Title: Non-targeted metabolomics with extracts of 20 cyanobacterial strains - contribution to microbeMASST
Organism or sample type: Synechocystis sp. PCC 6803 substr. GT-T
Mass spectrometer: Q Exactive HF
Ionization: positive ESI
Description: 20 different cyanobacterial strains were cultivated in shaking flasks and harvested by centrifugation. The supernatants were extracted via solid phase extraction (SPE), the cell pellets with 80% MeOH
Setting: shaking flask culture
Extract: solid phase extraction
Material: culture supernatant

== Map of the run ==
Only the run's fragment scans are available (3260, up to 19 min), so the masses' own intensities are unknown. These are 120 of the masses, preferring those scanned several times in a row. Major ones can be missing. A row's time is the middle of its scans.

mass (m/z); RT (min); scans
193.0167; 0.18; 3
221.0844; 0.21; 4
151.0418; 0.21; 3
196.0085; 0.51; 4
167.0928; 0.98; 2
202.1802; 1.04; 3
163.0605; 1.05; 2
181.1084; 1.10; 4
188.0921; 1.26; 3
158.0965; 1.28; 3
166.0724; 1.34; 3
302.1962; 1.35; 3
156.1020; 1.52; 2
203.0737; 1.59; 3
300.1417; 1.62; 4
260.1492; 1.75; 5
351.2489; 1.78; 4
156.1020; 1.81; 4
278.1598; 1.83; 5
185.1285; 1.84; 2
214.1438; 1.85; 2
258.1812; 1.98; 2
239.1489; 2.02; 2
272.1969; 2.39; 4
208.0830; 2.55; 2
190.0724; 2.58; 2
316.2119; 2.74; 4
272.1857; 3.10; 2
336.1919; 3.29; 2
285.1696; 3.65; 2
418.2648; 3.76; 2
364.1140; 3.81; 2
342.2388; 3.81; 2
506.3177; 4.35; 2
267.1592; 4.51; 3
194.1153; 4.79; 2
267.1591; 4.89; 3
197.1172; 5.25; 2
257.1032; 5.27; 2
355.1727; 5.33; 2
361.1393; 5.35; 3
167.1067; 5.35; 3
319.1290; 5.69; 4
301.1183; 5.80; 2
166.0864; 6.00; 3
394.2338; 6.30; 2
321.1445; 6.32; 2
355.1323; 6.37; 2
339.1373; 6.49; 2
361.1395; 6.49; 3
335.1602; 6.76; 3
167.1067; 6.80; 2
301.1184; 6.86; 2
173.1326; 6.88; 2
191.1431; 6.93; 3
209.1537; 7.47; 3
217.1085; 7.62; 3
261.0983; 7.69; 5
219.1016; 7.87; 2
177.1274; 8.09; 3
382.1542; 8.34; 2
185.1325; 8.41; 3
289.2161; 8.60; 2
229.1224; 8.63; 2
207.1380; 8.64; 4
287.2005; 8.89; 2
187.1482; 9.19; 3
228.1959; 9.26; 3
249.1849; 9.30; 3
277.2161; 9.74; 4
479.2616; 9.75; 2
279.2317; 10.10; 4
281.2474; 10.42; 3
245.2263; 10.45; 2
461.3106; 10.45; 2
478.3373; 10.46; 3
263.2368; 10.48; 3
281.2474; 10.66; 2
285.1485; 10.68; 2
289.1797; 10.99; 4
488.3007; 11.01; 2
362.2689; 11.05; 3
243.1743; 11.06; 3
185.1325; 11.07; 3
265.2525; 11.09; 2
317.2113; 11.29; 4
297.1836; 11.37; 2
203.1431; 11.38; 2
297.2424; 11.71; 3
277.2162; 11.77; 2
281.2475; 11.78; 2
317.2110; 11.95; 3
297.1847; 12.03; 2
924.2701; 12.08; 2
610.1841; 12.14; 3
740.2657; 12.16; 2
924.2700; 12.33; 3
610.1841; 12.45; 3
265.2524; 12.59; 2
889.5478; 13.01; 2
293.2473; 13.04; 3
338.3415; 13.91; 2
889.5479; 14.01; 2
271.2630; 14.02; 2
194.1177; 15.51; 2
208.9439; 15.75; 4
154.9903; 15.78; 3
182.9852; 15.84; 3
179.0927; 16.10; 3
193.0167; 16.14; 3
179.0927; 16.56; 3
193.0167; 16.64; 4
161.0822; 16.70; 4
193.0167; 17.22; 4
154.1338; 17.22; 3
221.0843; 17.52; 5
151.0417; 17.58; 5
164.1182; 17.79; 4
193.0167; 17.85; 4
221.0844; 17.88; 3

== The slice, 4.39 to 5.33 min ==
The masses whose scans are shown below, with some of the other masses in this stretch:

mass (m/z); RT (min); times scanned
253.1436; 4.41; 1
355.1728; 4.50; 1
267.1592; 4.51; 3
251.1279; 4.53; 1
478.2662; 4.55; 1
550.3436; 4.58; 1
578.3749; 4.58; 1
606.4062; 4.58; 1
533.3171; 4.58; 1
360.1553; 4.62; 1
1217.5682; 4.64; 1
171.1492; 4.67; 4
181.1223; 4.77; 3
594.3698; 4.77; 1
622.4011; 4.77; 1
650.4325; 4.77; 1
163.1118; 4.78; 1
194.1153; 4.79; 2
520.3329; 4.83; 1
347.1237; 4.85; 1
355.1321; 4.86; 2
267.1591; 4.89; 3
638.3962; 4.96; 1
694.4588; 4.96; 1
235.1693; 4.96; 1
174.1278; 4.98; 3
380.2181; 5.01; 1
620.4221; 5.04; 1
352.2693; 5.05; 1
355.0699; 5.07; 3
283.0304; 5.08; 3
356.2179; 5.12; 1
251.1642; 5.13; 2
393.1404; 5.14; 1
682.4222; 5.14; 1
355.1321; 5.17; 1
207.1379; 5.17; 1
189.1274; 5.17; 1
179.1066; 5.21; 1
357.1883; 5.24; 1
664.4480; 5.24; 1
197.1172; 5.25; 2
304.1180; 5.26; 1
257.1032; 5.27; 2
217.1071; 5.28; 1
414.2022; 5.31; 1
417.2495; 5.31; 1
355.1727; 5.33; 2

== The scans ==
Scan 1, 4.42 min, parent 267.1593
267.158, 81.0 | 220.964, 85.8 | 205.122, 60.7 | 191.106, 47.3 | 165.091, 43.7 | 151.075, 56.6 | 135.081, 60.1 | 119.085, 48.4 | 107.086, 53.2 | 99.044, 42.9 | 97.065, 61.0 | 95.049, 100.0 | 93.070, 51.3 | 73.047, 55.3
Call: Ion formula C15H23O4+; adduct and structure open. Confidence 0.99.
Fragment ions: 267.158 C15H23O4+ (precursor) | 191.106 C12H15O2+ loss of C3H8O2 | 165.091 C10H13O2+ loss of C5H10O2 | 151.075 C9H11O2+ loss of C6H12O2 | 135.081 C9H11O+ loss of C6H12O3 | 119.085 C9H11+ loss of C6H12O4 | 107.086 C8H11+ loss of C7H12O4 | 99.044 C5H7O2+ loss of C10H16O2 | 97.065 C6H9O+ loss of C9H14O3 | 95.049 C6H7O+ loss of C9H16O3 | 93.070 C7H9+ loss of C8H14O4

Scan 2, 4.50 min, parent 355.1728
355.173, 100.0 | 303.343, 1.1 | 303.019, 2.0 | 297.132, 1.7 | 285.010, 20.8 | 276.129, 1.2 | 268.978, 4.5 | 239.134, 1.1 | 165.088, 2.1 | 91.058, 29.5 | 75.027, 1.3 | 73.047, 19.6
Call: Likely siloxane background ion. Confidence 0.95.

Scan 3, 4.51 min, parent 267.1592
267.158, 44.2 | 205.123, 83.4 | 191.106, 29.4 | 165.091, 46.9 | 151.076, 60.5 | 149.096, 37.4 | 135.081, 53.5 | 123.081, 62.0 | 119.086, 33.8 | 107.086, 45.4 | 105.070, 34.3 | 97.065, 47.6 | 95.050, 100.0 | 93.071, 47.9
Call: Ion formula C15H23O4+; adduct and structure open. Confidence 1.00.
Fragment ions: 267.158 C15H23O4+ (precursor) | 205.123 C13H17O2+ loss of C2H6O2 | 191.106 C12H15O2+ loss of C3H8O2 | 165.091 C10H13O2+ loss of C5H10O2 | 151.076 C9H11O2+ loss of C6H12O2 | 149.096 C10H13O+ loss of C5H10O3 | 135.081 C9H11O+ loss of C6H12O3 | 123.081 C8H11O+ loss of C7H12O3 | 119.086 C9H11+ loss of C6H12O4 | 107.086 C8H11+ loss of C7H12O4 | 105.070 C8H9+ loss of C7H14O4 | 97.065 C6H9O+ loss of C9H14O3 | 95.050 C6H7O+ loss of C9H16O3 | 93.071 C7H9+ loss of C8H14O4

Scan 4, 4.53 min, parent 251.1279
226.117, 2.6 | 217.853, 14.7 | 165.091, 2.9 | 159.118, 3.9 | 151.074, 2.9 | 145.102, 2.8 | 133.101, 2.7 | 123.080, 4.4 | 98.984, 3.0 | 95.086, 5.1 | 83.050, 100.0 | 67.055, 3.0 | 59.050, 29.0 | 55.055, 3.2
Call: Ion formula C14H19O4+; adduct and structure open. Confidence 0.96.
Fragment ions: 123.080 C8H11O+ loss of C6H8O3 | 95.086 C7H11+ loss of C7H8O4 | 83.050 C5H7O+ loss of C9H12O3 | 59.050 C3H7O+ loss of C11H12O3

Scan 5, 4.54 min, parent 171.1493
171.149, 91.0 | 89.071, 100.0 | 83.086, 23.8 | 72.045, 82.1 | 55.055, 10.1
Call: Ion C9H19N2O+, likely [M+H]+ of C9H18N2O; structure open. Confidence 0.90.
Fragment ions: 171.149 C9H19N2O+ (precursor) | 89.071 C3H9N2O+ loss of C6H10 | 83.086 C6H11+ loss of C3H8N2O | 72.045 C3H6NO+ loss of C6H13N | 55.055 C4H7+ loss of C5H12N2O
Candidates for C9H18N2O [M+H]+, with the chance of each: 28% 3-Cyclohexyl-1,1-dimethylurea, CN(C)C(=O)NC1CCCCC1 | 72% none of these

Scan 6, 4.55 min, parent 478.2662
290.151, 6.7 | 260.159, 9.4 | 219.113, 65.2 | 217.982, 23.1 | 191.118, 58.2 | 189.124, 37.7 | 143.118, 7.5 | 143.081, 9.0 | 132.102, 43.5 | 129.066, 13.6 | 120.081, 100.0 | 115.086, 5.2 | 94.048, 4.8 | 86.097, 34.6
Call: Ion C23H36N5O6+, likely [M+H]+ of C23H35N5O6; structure open. Confidence 0.99. Likely class: Polypeptides.
Fragment ions: 290.151 C15H20N3O3+ loss of C8H16N2O3 | 219.113 C12H15N2O2+ | 191.118 C11H15N2O+ | 189.124 C8H17N2O3+ | 143.118 C7H15N2O+ | 143.081 C6H11N2O2+ | 132.102 C6H14NO2+ | 129.066 C5H9N2O2+ | 120.081 C8H10N+ | 115.086 C5H11N2O+ | 86.097 C5H12N+
Candidates for C23H35N5O6 [M+H]+, with the chance of each: 11% CC(C)CC(NC(=O)CNC(=O)C(C)NC(=O)C(C)NC(=O)C(N)Cc1ccccc1)C(=O)O (in silico) | 89% none of these

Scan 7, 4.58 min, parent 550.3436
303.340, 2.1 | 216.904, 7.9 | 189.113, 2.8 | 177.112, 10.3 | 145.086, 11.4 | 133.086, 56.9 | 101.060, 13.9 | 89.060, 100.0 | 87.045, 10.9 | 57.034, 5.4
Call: Tentatively OCCOCCOCCOCC(COCCOCCO)(COCCOCCO)COCCOCCO or a related isomer (C23H48O13, [M+NH4]+). Confidence 0.51.
Fragment ions: 177.112 C8H17O4+ | 145.086 C7H13O3+ | 133.086 C6H13O3+ | 101.060 C5H9O2+ | 89.060 C4H9O2+ | 87.045 C4H7O2+ | 57.034 C3H5O+

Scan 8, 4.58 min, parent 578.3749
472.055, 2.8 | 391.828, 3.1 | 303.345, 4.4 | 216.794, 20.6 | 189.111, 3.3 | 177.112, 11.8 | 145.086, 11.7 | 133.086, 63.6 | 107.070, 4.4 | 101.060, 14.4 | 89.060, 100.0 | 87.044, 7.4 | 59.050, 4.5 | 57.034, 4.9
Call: Ion C25H56NO13+, likely [M+NH4]+ of C25H52O13; structure open. Confidence 0.94.
Fragment ions: 177.112 C8H17O4+ | 145.086 C7H13O3+ | 133.086 C6H13O3+ | 107.070 C4H11O3+ | 101.060 C5H9O2+ | 89.060 C4H9O2+ | 87.044 C4H7O2+ | 59.050 C3H7O+ | 57.034 C3H5O+
Candidates for C25H52O13 [M+NH4]+, with the chance of each: 19% COCCOCCOCCOCCOCCOCCOCCOCCOCCOCCOCCOCCO | 11% CC(O)COCCOCCOCCOCCOCCOCCOCCOCCOCCOCCOCCO | 70% none of these

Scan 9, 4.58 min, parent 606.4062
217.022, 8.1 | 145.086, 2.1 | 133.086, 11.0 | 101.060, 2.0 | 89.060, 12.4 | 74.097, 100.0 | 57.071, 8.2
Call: Low-mass fragments fit 133.086 C6H13O3+, 89.060 C4H9O2+, 74.097 C4H12N+.

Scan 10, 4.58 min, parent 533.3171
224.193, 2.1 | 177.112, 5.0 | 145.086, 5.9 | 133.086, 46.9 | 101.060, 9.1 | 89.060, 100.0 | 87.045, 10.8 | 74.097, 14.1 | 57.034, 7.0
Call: Appears at about the same time as scan 7, and the two masses fit one molecule, C23H48O13, as [M+NH4]+ there and [M+H]+ here. That would make the ion C23H49O13+.
Fragment ions: 177.112 C8H17O4+ | 145.086 C7H13O3+ | 133.086 C6H13O3+ | 101.060 C5H9O2+ | 89.060 C4H9O2+ | 87.045 C4H7O2+ | 57.034 C3H5O+

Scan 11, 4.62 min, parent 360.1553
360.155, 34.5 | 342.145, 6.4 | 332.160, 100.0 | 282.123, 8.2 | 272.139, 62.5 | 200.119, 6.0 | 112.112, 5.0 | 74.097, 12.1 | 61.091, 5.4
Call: Ion C18H22N3O5+, likely [M+H]+ of C18H21N3O5; structure open. Confidence 0.79.
Fragment ions: 360.155 C18H22N3O5+ (precursor) | 342.145 C18H20N3O4+ loss of H2O | 332.160 C17H22N3O4+ loss of CO | 272.139 C15H18N3O2+ loss of C3H4O3 | 200.119 C12H14N3+ loss of C6H8O5 | 112.112 C7H14N+ | 74.097 C4H12N+

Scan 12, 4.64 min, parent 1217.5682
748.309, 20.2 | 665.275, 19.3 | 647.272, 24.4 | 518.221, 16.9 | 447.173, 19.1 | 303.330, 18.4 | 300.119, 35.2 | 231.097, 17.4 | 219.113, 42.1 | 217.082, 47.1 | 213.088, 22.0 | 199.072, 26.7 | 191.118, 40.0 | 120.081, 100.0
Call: Best ion formula, uncertain: C54H81N12O20+. Confidence 0.55.
Fragment ions: 300.119 C12H18N3O6+ | 231.097 C7H13N5O4+• | 219.113 C12H15N2O2+ | 217.082 C8H13N2O5+ | 213.088 C9H13N2O4+ | 199.072 C8H11N2O4+ | 191.118 C11H15N2O+ | 120.081 C8H10N+

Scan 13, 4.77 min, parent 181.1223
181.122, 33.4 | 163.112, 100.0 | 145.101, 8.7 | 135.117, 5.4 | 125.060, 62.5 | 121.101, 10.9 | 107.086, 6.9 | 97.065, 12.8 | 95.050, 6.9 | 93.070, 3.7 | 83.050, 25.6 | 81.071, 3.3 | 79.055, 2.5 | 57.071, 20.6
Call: Ion C11H17O2+, likely [M+H]+ of C11H16O2; structure open. Confidence 0.95.
Fragment ions: 181.122 C11H17O2+ (precursor) | 163.112 C11H15O+ loss of H2O | 145.101 C11H13+ loss of 2 H2O | 135.117 C10H15+ loss of CH2O2 | 125.060 C7H9O2+ loss of C4H8 | 121.101 C9H13+ loss of C2H4O2 | 107.086 C8H11+ loss of C3H6O2 | 97.065 C6H9O+ loss of C5H8O | 95.050 C6H7O+ loss of C5H10O | 83.050 C5H7O+ loss of C6H10O | 57.071 C4H9+ loss of C7H8O2
Candidates for C11H16O2 [M+H]+, with the chance of each: 10% 3-methyl-1-(7-oxabicyclo[2.2.1]heptan-2-yl)but-2-en-1-one, CC(C)=CC(=O)C1CC2CCC1O2 | 6% 2,2-dimethyl-5,6,7,8-tetrahydro-3H-chromen-4-one, CC1(C)CC(=O)C2=C(CCCC2)O1 | 3% CC(C)=CC(=O)CC1CCCC1=O (in silico) | 81% none of these

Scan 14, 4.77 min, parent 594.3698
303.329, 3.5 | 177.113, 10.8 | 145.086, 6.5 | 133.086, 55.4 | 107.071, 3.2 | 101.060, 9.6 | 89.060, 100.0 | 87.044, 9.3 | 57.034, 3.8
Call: Ion C25H56NO14+, likely [M+NH4]+ of C25H52O14; structure open. Confidence 0.97.
Fragment ions: 177.113 C8H17O4+ | 145.086 C7H13O3+ | 133.086 C6H13O3+ | 101.060 C5H9O2+ | 89.060 C4H9O2+ | 87.044 C4H7O2+
Candidates for C25H52O14 [M+NH4]+, with the chance of each: 7% OCCOCCOCCOCCOCCOCCOCC(O)COCCOCCOCCOCCOCCO (in silico) | 5% OCCOCCOCCOCCOCCOCCOCCOCCOCCOCCOCCOCC(O)CO (in silico) | 4% COC(O)COCCOCCOCCOCCOCCOCCOCCOCCOCCOCCOCCO | 3% OCCOCCOCCOCCOCCOCCOCCOCC(O)COCCOCCOCCOCCO (in silico) | 81% none of these

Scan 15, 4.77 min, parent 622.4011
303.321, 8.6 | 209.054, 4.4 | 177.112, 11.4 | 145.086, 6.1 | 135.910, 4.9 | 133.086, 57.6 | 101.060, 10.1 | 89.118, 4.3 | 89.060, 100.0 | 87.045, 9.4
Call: Ion C27H60NO14+, likely [M+NH4]+ of C27H56O14; structure open. Confidence 0.85.
Fragment ions: 177.112 C8H17O4+ | 145.086 C7H13O3+ | 133.086 C6H13O3+ | 101.060 C5H9O2+ | 89.060 C4H9O2+ | 87.045 C4H7O2+
Candidates for C27H56O14 [M+NH4]+, with the chance of each: 24% COCCOCCOCCOCCOCCOCCOCCOCCOCCOCCOCCOCCOCCO | 4% OCCOCCOCCOCCOCCOCCOCCCOCCOCCOCCOCCOCCOCCO (in silico) | 3% CC(COCCOCCOCCOCCOCCOCCO)OCCOCCOCCOCCOCCOCCO (in silico) | 3% CC(O)COCCOCCOCCOCCOCCOCCOCCOCCOCCOCCOCCOCCO (in silico) | 66% none of these

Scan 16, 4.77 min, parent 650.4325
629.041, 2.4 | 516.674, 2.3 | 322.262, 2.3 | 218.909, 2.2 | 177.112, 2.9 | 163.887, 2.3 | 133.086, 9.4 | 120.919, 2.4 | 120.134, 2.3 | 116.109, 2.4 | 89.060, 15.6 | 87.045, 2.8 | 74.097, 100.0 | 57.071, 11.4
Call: Best ion formula, uncertain: C29H64NO14+. Confidence 0.61.
Fragment ions: 133.086 C6H13O3+ | 89.060 C4H9O2+ | 57.071 C4H9+

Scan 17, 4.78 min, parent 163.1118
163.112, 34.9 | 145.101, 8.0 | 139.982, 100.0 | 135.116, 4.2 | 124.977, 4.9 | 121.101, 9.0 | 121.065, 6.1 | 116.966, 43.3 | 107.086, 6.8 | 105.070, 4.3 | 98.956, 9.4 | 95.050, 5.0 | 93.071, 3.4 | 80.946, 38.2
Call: Best ion formula, uncertain: C11H15O+. Much of the strong signal is not assigned to this ion.

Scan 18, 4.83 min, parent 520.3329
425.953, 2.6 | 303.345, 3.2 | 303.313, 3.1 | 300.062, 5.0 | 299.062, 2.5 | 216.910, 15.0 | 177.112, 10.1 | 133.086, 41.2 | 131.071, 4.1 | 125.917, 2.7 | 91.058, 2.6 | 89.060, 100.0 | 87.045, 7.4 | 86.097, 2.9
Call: C22H46O12, seen as [M+NH4]+; assigned to undecaethylene glycol, OCCOCCOCCOCCOCCOCCOCCOCCOCCOCCOCCO. Confidence 0.93. Likely class: Organooxygen compounds.
Fragment ions: 177.112 C8H17O4+ from *CCOCCOCCOCCO | 133.086 C6H13O3+ from *CCOCCOCCO | 131.071 C6H11O3+ | 89.060 C4H9O2+ from *CCOCCO | 87.045 C4H7O2+
Candidates for C22H46O12 [M+NH4]+, with the chance of each: 93% undecaethylene glycol, OCCOCCOCCOCCOCCOCCOCCOCCOCCOCCOCCO | 7% none of these

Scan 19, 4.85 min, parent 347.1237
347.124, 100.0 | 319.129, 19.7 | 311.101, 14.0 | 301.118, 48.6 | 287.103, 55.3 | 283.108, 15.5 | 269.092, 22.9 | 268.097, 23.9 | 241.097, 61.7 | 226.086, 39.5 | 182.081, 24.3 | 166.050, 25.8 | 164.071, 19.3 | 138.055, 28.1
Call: Ion C17H19N2O6+, likely [M+H]+ of C17H18N2O6; structure open. Confidence 0.81.
Fragment ions: 347.124 C17H19N2O6+ (precursor) | 319.129 C16H19N2O5+ loss of CO | 287.103 C15H15N2O4+ loss of C2H4O2 | 283.108 C16H15N2O3+ loss of CH2O2 + H2O | 268.097 C16H14NO3+ loss of CH5NO3 | 241.097 C14H13N2O2+ loss of C3H6O4 | 226.086 C14H12NO2+ loss of C3H7NO4 | 182.081 C9H12NO3+ loss of C8H7NO3 | 166.050 C8H8NO3+ loss of C9H11NO3 | 164.071 C9H10NO2+ loss of C8H9NO4 | 138.055 C7H8NO2+

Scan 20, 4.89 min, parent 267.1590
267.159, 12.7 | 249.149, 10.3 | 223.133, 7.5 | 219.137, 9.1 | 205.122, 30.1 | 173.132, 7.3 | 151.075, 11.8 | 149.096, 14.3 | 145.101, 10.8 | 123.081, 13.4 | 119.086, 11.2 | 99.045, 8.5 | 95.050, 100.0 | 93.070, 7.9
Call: Ion formula C15H23O4+; adduct and structure open. Confidence 1.00.
Fragment ions: 267.159 C15H23O4+ (precursor) | 249.149 C15H21O3+ loss of H2O | 223.133 C13H19O3+ loss of C2H4O | 205.122 C13H17O2+ loss of C2H6O2 | 173.132 C13H17+ loss of C2H6O4 | 151.075 C9H11O2+ loss of C6H12O2 | 149.096 C10H13O+ loss of C5H10O3 | 145.101 C11H13+ loss of C4H10O4 | 123.081 C8H11O+ loss of C7H12O3 | 119.086 C9H11+ loss of C6H12O4 | 99.045 C5H7O2+ loss of C10H16O2 | 95.050 C6H7O+ loss of C9H16O3 | 93.070 C7H9+ loss of C8H14O4

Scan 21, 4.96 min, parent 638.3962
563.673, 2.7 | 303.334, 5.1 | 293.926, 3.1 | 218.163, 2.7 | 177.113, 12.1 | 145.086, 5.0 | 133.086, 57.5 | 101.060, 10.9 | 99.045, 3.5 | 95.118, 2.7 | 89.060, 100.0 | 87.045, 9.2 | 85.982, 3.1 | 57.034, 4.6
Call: Ion C27H60NO15+, likely [M+NH4]+ of C27H56O15; structure open. Confidence 0.94.
Fragment ions: 177.113 C8H17O4+ | 145.086 C7H13O3+ | 133.086 C6H13O3+ | 101.060 C5H9O2+ | 89.060 C4H9O2+ | 87.045 C4H7O2+ | 57.034 C3H5O+
Candidates for C27H56O15 [M+NH4]+, with the chance of each: 11% OCCOCCOCCOCCOCCOCCOCCOCCOCCOCCOCCOCOCCOCCO | 10% OCCOCCOCCOCCOCCOCCOCC(O)COCCOCCOCCOCCOCCOCCO (in silico) | 79% none of these

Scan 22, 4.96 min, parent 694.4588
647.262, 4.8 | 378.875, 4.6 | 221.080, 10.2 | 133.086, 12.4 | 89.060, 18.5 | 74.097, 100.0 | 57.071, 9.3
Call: Low-mass fragments fit 89.060 C4H9O2+, 74.097 C4H12N+.

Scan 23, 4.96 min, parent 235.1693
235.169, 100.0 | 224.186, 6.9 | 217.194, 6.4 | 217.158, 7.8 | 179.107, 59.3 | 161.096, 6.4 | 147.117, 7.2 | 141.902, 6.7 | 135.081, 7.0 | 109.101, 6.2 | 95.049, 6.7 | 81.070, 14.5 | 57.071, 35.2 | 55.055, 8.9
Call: [M+H]+ of C15H22O2, probably 3,5-Ditert-butyl-4-hydroxybenzaldehyde, CC(C)(C)c1cc(C=O)cc(C(C)(C)C)c1O. Confidence 0.75. Likely class: Benzene and substituted derivatives.
Fragment ions: 235.169 C15H23O2+ (precursor) | 179.107 C11H15O2+ from *c1cc(C=O)cc(C(C)(C)C)c1O | 161.096 C11H13O+ loss of C4H10O | 147.117 C11H15+ loss of C4H8O2 | 135.081 C9H11O+ loss of C6H12O | 109.101 C8H13+ loss of C7H10O2 | 95.049 C6H7O+ loss of C9H16O | 81.070 C6H9+ loss of C9H14O2 | 57.071 C4H9+ from *C(C)(C)C | 55.055 C4H7+ loss of C11H16O2
Candidates for C15H22O2 [M+H]+, with the chance of each: 75% 3,5-Ditert-butyl-4-hydroxybenzaldehyde, CC(C)(C)c1cc(C=O)cc(C(C)(C)C)c1O | 9% 3,5-Di-tert-butylsalicylaldehyde, CC(C)(C)c1cc(C=O)c(O)c(C(C)(C)C)c1 | 16% none of these

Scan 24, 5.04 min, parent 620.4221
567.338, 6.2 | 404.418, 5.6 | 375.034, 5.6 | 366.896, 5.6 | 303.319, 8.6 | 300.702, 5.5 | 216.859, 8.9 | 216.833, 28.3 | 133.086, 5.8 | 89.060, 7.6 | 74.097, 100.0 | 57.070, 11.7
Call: Low-mass fragments fit 133.086 C6H13O3+, 89.060 C4H9O2+, 74.097 C4H12N+, 57.070 C4H9+.

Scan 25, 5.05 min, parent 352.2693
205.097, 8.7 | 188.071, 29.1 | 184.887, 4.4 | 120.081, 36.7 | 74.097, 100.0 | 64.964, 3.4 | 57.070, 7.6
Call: Low-mass fragments fit 120.081 C8H10N+, 74.097 C4H12N+, 57.070 C4H9+. Candidate ion formulas, none certain: C17H38NO6+ 0.87.

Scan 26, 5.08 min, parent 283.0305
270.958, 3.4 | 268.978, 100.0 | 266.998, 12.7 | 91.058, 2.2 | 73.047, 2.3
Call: Likely inorganic or metal-containing ion. Confidence 0.80.

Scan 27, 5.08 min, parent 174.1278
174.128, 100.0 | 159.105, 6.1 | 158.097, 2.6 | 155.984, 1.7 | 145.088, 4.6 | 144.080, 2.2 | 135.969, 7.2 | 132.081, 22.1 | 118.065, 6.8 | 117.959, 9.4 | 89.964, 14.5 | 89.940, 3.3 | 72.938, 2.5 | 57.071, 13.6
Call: [M+H]+ of C12H15N; best candidate, uncertain: 2,2,4-Trimethyl-1,2-dihydroquinoline, CC1=CC(C)(C)Nc2ccccc21. Confidence 0.60.
Fragment ions: 174.128 C12H16N+ (precursor) | 159.105 C11H13N+• | 158.097 C11H12N+ loss of CH4 | 145.088 C10H11N+• | 144.080 C10H10N+ loss of C2H6 | 132.081 C9H10N+ loss of C3H6 | 118.065 C8H8N+ loss of C4H8 | 57.071 C4H9+ loss of C8H7N
Candidates for C12H15N [M+H]+, with the chance of each: 60% 2,2,4-Trimethyl-1,2-dihydroquinoline, CC1=CC(C)(C)Nc2ccccc21 | 6% 3-tert-butyl-1H-indole, CC(C)(C)c1c[nH]c2ccccc12 | 4% 2-tert-butyl-3H-indole, CC(C)(C)C1=Nc2ccccc2C1 | 30% none of these

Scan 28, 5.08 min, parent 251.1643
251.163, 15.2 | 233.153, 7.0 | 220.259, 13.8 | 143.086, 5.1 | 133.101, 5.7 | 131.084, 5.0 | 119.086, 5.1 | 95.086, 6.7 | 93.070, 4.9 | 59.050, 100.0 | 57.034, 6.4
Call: Ion C15H23O3+, likely [M+H]+ of C15H22O3; structure open. Confidence 0.84.
Fragment ions: 251.163 C15H23O3+ (precursor) | 233.153 C15H21O2+ loss of H2O | 133.101 C10H13+ loss of C5H10O3 | 119.086 C9H11+ loss of C6H12O3 | 95.086 C7H11+ loss of C8H12O3 | 93.070 C7H9+ loss of C8H14O3 | 59.050 C3H7O+ loss of C12H16O2 | 57.034 C3H5O+ loss of C12H18O2
Candidates for C15H22O3 [M+H]+, with the chance of each: 12% Yingzhaosu C, (3R-cis)-, Cc1ccc(C2(C)CCC(C(C)(C)O)OO2)cc1 | 7% CC1=CC2(C(C)(C)O)CC3(OC2=O)C(C)CCC13 | 6% Bipolenin K, C=C1C2C(=O)OCC3C2C(C(C)(C)O)CCC13C | 5% CC1CCC(O)C2=CC(=O)C(C(C)(C)O)=CC21C | 70% none of these

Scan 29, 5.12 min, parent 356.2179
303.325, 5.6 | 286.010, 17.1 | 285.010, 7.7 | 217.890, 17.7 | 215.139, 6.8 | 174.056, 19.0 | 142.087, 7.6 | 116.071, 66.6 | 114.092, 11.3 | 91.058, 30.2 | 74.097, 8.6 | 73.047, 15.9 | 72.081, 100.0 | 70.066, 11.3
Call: Ion C17H30N3O5+, likely [M+H]+ of C17H29N3O5; structure open. Confidence 0.89. Likely class: Carboxylic acids and derivatives.
Fragment ions: 215.139 C10H19N2O3+ loss of C7H11NO2 | 174.056 C10H8NO2+ | 142.087 C7H12NO2+ | 116.071 C5H10NO2+ | 114.092 C6H12NO+ | 74.097 C4H12N+ | 72.081 C4H10N+ | 70.066 C4H8N+

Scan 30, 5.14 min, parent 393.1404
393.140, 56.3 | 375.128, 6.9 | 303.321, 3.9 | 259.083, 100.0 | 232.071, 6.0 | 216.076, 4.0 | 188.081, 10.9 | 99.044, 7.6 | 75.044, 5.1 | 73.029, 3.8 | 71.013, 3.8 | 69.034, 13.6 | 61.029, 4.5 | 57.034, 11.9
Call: Ion C17H21N4O7+, likely [M+H]+ of C17H20N4O7; structure open. Confidence 0.97. Likely class: Pteridines and derivatives.
Fragment ions: 393.140 C17H21N4O7+ (precursor) | 188.081 C10H10N3O+ | 99.044 C5H7O2+ | 75.044 C3H7O2+ | 69.034 C4H5O+ | 61.029 C2H5O2+ | 57.034 C3H5O+
Candidates for C17H20N4O7 [M+H]+, with the chance of each: 12% Cc1cc2c(nc3c(=O)[nH]c(=O)nc-3n2CC(O)C(O)C(O)CO)c(O)c1C (in silico) | 5% COc1cc2c(cc1C)nc1c(=O)[nH]c(=O)nc-1n2CC(O)C(O)C(O)CO | 4% Cc1cc2nc3c(=O)[nH]c(=O)nc-3n(CC(O)C(O)C(O)CO)c2cc1CO | 4% Cc1cc2nc3c(=O)[nH]c(=O)nc-3n(CC(O)C(O)C(O)CO)c2c(O)c1C (in silico) | 75% none of these

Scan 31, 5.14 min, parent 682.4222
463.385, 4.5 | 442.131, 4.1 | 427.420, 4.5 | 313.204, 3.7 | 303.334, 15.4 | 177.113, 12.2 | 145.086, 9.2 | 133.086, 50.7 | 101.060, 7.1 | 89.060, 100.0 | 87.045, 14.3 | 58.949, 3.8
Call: Ion C29H64NO16+, likely [M+NH4]+ of C29H60O16; structure open. Confidence 0.77.
Fragment ions: 177.113 C8H17O4+ | 145.086 C7H13O3+ | 133.086 C6H13O3+ | 101.060 C5H9O2+ | 89.060 C4H9O2+ | 87.045 C4H7O2+
Candidates for C29H60O16 [M+NH4]+, with the chance of each: 9% OCCOCCOCCOCCOCCOCCOCCOCC(O)COCCOCCOCCOCCOCCOCCO (in silico) | 5% COC(O)COCCOCCOCCOCCOCCOCCOCCOCCOCCOCCOCCOCCOCCO | 3% OCCOCCOCCOCCOCCOCCOCC(O)CC(O)COCCOCCOCCOCCOCCOCCO (in silico) | 83% none of these

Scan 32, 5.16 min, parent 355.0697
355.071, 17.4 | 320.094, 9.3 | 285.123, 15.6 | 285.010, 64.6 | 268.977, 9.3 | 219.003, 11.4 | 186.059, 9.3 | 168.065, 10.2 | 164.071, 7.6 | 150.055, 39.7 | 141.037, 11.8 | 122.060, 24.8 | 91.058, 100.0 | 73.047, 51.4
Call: Likely siloxane background ion. Confidence 0.95.

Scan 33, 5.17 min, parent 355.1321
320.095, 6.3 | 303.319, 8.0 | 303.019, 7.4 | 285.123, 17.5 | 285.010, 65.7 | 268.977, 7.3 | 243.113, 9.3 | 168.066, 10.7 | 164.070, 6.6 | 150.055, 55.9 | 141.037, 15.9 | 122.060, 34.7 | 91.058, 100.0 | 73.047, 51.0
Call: Low-mass fragments fit 168.066 C8H10NO3+, 150.055 C8H8NO2+, 122.060 C7H8NO+.

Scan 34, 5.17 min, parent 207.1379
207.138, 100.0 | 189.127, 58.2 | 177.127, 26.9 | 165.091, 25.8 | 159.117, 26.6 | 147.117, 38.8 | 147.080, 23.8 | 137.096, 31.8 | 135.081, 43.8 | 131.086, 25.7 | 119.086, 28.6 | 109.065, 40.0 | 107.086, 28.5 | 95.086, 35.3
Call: Ion formula C13H19O2+; adduct and structure open. Confidence 1.00.
Fragment ions: 207.138 C13H19O2+ (precursor) | 189.127 C13H17O+ loss of H2O | 177.127 C12H17O+ loss of CH2O | 165.091 C10H13O2+ loss of C3H6 | 159.117 C12H15+ loss of CH4O2 | 147.117 C11H15+ loss of C2H4O2 | 147.080 C10H11O+ loss of C3H8O | 137.096 C9H13O+ loss of C4H6O | 135.081 C9H11O+ loss of C4H8O | 131.086 C10H11+ loss of C3H8O2 | 119.086 C9H11+ loss of C4H8O2 | 109.065 C7H9O+ loss of C6H10O | 107.086 C8H11+ loss of C5H8O2 | 95.086 C7H11+ loss of C6H8O2

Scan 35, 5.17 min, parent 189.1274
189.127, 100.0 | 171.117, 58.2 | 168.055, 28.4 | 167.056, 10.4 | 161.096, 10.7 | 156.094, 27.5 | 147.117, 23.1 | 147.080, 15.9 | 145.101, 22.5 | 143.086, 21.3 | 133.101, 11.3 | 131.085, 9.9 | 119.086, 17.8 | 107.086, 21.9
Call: Ion formula C13H17O+; adduct and structure open. Confidence 1.00.
Fragment ions: 189.127 C13H17O+ (precursor) | 171.117 C13H15+ loss of H2O | 161.096 C11H13O+ loss of C2H4 | 156.094 C12H12+• | 147.117 C11H15+ loss of C2H2O | 147.080 C10H11O+ loss of C3H6 | 145.101 C11H13+ loss of C2H4O | 143.086 C11H11+ loss of C2H6O | 133.101 C10H13+ loss of C3H4O | 131.085 C10H11+ loss of C3H6O | 119.086 C9H11+ loss of C4H6O | 107.086 C8H11+ loss of C5H6O

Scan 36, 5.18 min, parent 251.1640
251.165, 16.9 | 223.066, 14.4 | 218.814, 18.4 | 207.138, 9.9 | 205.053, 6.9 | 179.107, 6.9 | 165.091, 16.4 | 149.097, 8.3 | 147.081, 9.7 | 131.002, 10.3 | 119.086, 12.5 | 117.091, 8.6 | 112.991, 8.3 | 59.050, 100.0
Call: Ion C15H23O3+, likely [M+H]+ of C15H22O3; structure open. Confidence 0.91.
Fragment ions: 251.165 C15H23O3+ (precursor) | 207.138 C13H19O2+ loss of C2H4O | 179.107 C11H15O2+ loss of C4H8O | 165.091 C10H13O2+ loss of C5H10O | 149.097 C10H13O+ loss of C5H10O2 | 147.081 C10H11O+ loss of C5H12O2 | 119.086 C9H11+ loss of C6H12O3 | 117.091 C6H13O2+ loss of C9H10O | 59.050 C3H7O+ loss of C12H16O2

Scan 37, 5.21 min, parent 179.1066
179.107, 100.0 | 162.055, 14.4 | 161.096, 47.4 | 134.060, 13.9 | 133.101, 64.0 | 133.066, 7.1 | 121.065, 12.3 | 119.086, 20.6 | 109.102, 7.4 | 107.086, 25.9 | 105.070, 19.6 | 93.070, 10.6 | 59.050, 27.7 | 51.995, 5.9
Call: Ion formula C11H15O2+; adduct and structure open. Confidence 1.00.
Fragment ions: 179.107 C11H15O2+ (precursor) | 161.096 C11H13O+ loss of H2O | 133.101 C10H13+ loss of CH2O2 | 133.066 C9H9O+ loss of C2H6O | 121.065 C8H9O+ loss of C3H6O | 119.086 C9H11+ loss of C2H4O2 | 109.102 C8H13+ loss of C3H2O2 | 107.086 C8H11+ loss of C3H4O2 | 105.070 C8H9+ loss of C3H6O2 | 93.070 C7H9+ loss of C4H6O2 | 59.050 C3H7O+ loss of C8H8O

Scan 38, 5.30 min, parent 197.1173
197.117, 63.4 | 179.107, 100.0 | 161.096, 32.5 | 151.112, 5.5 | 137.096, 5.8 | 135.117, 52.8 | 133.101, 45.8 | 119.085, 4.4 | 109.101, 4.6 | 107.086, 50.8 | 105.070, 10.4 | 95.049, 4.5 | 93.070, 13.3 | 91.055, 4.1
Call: Putatively Loliolide (C11H16O3, [M+H]+): CC1(C)CC(O)CC2(C)OC(=O)C=C12.
Fragment ions: 197.117 C11H17O3+ (precursor) | 179.107 C11H15O2+ loss of H2O | 161.096 C11H13O+ loss of 2 H2O | 151.112 C10H15O+ loss of CH2O2 | 137.096 C9H13O+ loss of C2H4O2 | 135.117 C10H15+ loss of CH2O3 | 133.101 C10H13+ loss of CH2O2 + H2O | 119.085 C9H11+ loss of C2H6O3 | 109.101 C8H13+ loss of C3H4O3 | 107.086 C8H11+ loss of C3H6O3 | 105.070 C8H9+ loss of C3H8O3 | 95.049 C6H7O+ loss of C5H10O2 | 93.070 C7H9+ loss of C4H8O3 | 91.055 C7H7+ loss of C4H10O3

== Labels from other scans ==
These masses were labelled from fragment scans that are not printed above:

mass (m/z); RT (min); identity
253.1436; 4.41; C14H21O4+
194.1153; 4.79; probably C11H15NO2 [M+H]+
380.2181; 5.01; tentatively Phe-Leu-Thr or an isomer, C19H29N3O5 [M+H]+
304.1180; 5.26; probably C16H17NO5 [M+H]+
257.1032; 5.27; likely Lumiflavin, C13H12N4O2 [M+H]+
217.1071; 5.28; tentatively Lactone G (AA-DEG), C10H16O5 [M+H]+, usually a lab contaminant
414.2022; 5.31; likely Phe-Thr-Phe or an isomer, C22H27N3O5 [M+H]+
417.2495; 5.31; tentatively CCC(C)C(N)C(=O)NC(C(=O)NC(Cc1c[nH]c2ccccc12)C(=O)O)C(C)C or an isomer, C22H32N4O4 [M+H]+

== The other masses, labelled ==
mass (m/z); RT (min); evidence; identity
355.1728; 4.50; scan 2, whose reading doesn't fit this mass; unlabelled
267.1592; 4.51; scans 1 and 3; C15H23O4+
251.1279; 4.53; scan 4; C14H19O4+
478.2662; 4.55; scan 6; probably C23H35N5O6 [M+H]+
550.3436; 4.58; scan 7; tentatively OCCOCCOCCOCC(COCCOCCO)(COCCOCCO)COCCOCCO or an isomer, C23H48O13 [M+NH4]+, usually a lab contaminant
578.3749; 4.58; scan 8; probably C25H52O13 [M+NH4]+
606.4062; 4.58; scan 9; unlabelled
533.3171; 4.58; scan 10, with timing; probably [M+H]+ of the molecule that gives 550.3436 (tentatively OCCOCCOCCOCC(COCCOCCO)(COCCOCCO)COCCOCCO or an isomer), usually a lab contaminant
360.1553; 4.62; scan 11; probably C18H21N3O5 [M+H]+
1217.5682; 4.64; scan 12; tentatively C54H81N12O20+
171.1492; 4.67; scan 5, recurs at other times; probably C9H18N2O [M+H]+ (perhaps background, or a peak's tail)
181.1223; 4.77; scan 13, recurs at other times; probably C11H16O2 [M+H]+ (perhaps background, or a peak's tail)
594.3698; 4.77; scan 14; probably C25H52O14 [M+NH4]+, in a PEG-type series, so probably a contaminant
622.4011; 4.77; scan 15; probably C27H56O14 [M+NH4]+
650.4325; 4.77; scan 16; tentatively C29H64NO14+
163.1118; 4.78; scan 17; tentatively C11H15O+ (the spectrum may be mixed)
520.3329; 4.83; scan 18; undecaethylene glycol, C22H46O12 [M+NH4]+, usually a lab contaminant
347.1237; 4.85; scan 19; probably C17H18N2O6 [M+H]+
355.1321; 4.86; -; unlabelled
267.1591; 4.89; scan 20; C15H23O4+
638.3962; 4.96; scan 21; probably C27H56O15 [M+NH4]+, in a PEG-type series, so probably a contaminant
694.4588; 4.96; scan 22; unlabelled
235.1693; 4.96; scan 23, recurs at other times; likely 3,5-Ditert-butyl-4-hydroxybenzaldehyde, C15H22O2 [M+H]+, usually a lab contaminant (perhaps background, or a peak's tail)
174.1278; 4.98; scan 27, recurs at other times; tentatively 2,2,4-Trimethyl-1,2-dihydroquinoline, C12H15N [M+H]+, usually a lab contaminant (perhaps background, or a peak's tail)
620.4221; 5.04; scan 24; unlabelled
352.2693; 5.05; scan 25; unlabelled
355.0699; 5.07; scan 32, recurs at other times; probably a siloxane background ion (perhaps background, or a peak's tail)
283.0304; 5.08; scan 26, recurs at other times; probably an inorganic or metal-containing ion (perhaps background, or a peak's tail)
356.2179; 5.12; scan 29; probably C17H29N3O5 [M+H]+
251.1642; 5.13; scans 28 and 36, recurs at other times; probably C15H22O3 [M+H]+ (perhaps background, or a peak's tail)
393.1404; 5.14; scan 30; probably C17H20N4O7 [M+H]+
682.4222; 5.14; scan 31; probably C29H60O16 [M+NH4]+, in a PEG-type series, so probably a contaminant
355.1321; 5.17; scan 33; unlabelled
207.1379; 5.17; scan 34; C13H19O2+
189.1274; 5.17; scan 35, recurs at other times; C13H17O+ (perhaps background, or a peak's tail)
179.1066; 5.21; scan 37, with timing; probably [M+H-H2O]+ of the molecule that gives 197.1172 (putatively Loliolide)
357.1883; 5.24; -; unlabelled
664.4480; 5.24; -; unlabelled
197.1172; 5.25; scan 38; putatively Loliolide, C11H16O3 [M+H]+
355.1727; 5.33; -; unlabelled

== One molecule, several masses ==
- At 4.58 min, 2 masses probably come from one molecule, tentatively OCCOCCOCCOCC(COCCOCCO)(COCCOCCO)COCCOCCO or an isomer (C23H48O13), usually a lab contaminant: 550.3436 [M+NH4]+ and 533.3171 [M+H]+.
- At 5.25 min, 2 masses probably come from one molecule, putatively Loliolide (C11H16O3): 197.1172 [M+H]+ and 179.1066 [M+H-H2O]+.